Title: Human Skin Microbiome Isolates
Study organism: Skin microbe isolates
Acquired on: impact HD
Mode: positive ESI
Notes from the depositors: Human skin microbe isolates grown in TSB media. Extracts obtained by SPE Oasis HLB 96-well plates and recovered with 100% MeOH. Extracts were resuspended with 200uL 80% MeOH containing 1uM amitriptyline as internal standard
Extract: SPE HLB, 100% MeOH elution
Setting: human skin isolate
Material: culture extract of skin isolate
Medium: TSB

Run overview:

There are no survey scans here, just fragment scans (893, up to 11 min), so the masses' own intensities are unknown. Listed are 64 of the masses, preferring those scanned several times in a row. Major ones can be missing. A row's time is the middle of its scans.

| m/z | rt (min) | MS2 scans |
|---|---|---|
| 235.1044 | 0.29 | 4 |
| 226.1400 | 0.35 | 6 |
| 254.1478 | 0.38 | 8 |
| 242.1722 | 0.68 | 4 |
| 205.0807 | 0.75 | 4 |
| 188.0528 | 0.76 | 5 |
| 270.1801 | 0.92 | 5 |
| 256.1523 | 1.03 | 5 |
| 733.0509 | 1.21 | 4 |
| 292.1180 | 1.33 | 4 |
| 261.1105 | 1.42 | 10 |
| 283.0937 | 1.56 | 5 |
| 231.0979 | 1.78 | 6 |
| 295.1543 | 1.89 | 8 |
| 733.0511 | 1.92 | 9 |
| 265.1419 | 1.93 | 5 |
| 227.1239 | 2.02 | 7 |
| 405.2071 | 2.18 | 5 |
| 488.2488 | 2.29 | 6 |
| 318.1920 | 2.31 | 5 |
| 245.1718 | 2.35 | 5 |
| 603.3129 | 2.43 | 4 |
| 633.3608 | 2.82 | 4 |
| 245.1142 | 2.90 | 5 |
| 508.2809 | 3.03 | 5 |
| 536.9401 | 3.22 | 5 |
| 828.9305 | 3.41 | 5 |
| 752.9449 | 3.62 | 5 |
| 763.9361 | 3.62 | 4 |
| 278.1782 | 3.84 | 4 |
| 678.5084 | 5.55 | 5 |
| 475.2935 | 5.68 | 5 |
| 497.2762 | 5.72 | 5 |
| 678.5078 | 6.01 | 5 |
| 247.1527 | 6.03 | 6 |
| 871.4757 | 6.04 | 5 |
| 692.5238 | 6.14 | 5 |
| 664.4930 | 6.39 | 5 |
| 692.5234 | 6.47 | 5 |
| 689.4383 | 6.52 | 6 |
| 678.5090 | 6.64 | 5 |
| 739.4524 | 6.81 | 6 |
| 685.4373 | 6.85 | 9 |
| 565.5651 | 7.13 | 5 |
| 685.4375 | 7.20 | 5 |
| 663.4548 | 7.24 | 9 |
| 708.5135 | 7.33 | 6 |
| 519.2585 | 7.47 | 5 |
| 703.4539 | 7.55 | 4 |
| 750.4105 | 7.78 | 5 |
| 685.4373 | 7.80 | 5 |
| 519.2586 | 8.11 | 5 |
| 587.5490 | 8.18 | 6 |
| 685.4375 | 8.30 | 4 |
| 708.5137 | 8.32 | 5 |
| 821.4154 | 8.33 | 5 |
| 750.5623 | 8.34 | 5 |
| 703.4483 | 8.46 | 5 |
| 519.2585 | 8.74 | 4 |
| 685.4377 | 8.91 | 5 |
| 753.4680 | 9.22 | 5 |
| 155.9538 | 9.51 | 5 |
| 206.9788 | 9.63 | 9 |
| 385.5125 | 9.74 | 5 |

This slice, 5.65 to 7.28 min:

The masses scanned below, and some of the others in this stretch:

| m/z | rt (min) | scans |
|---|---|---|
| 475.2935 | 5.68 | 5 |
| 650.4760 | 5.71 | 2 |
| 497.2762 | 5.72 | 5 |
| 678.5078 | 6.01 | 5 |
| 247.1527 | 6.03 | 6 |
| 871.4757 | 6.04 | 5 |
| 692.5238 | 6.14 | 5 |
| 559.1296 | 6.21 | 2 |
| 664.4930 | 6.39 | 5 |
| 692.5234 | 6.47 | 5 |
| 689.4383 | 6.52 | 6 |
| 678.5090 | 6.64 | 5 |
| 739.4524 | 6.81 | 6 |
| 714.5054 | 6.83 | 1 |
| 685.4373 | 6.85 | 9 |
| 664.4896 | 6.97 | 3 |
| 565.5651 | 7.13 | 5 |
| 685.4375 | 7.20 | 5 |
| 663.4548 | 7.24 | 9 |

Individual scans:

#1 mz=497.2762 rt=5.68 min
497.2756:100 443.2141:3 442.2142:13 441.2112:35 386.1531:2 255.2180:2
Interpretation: Best ion formula, uncertain: C26H34N8NaO+. A better scan would help confirm this. Estimated probability 0.78.
Annotated peaks:
  255.2180: C13H27N4O+
  441.2112: C22H26N8NaO+
  497.2756: C26H34N8NaO+ (precursor)

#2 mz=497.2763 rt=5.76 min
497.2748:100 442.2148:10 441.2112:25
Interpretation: Best ion formula, uncertain: C26H34N8NaO+. A better scan would help confirm this. Estimated probability 0.78.
Annotated peaks:
  441.2112: C22H26N8NaO+
  497.2748: C26H34N8NaO+ (precursor)

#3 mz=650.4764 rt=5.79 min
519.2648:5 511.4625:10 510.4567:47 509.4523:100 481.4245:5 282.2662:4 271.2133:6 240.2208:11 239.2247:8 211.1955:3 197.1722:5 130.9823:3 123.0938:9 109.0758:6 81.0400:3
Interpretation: Best ion formula, uncertain: C34H69NO8P+. A better scan would help confirm this.

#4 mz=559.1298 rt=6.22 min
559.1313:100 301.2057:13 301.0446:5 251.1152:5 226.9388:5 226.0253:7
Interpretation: Best ion formula, uncertain: C26H25ClN6NaO3S+. A better scan would help confirm this.

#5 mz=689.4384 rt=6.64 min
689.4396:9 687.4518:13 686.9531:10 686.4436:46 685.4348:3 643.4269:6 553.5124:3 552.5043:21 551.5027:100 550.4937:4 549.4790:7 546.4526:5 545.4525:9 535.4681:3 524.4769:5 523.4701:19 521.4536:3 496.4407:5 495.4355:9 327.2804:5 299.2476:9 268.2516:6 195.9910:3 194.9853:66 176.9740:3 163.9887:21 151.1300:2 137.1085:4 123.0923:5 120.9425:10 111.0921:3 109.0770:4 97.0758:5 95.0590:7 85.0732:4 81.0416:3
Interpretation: Best ion formula, uncertain: C34H67NaO10P+. Another ion of the same compound would help confirm this. Much of the strong signal is not assigned to this ion.

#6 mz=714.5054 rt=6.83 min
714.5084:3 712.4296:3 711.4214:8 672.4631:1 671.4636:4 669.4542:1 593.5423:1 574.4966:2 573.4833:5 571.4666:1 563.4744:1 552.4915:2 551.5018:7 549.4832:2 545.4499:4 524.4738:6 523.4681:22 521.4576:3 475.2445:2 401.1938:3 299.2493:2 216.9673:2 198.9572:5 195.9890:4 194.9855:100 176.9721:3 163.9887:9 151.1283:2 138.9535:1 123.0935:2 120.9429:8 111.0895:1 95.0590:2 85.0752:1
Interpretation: Best ion formula, uncertain: C37H74NNaO8P+.

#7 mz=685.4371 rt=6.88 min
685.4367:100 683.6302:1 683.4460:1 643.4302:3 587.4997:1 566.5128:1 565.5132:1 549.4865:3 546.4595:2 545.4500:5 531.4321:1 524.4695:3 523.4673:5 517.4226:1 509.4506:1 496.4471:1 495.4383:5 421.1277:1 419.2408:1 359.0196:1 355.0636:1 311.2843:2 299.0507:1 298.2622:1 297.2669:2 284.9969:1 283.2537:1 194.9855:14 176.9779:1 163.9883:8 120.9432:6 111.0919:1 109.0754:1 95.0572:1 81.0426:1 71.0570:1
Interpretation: Best ion formula, uncertain: C42H63NaO4P+. Another ion of the same compound would help confirm this.

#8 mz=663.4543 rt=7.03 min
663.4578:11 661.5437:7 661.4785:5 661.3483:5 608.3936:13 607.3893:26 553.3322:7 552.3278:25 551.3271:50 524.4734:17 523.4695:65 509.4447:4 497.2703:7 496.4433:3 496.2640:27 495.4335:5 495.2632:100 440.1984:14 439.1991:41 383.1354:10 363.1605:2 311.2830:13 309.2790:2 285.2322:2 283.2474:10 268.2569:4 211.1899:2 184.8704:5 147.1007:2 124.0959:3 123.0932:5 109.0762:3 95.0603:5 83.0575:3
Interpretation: Composition C42H64O4P+; not identified further. A better scan would help confirm this.

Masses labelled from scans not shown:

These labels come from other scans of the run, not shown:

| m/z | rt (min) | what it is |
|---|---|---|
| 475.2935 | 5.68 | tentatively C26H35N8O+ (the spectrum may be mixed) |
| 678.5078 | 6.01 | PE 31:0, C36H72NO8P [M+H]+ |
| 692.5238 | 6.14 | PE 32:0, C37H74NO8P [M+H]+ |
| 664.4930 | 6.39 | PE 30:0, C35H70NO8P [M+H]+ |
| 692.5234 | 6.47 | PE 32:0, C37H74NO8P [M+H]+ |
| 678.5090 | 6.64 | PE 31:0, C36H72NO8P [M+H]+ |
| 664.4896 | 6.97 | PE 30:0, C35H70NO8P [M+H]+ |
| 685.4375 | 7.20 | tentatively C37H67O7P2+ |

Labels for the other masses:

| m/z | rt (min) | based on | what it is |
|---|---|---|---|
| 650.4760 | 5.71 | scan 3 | tentatively C34H69NO8P+ |
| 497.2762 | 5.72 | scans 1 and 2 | tentatively C26H34N8NaO+ |
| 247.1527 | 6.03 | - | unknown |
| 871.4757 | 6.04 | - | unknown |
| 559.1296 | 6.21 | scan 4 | tentatively C26H25ClN6NaO3S+ |
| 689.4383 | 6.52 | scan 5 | tentatively C34H67NaO10P+ (the spectrum may be mixed) |
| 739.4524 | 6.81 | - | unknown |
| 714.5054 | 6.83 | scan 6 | tentatively C37H74NNaO8P+ |
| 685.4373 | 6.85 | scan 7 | tentatively C42H63NaO4P+ |
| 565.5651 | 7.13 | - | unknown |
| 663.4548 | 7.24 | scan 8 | probably C42H64O4P+ |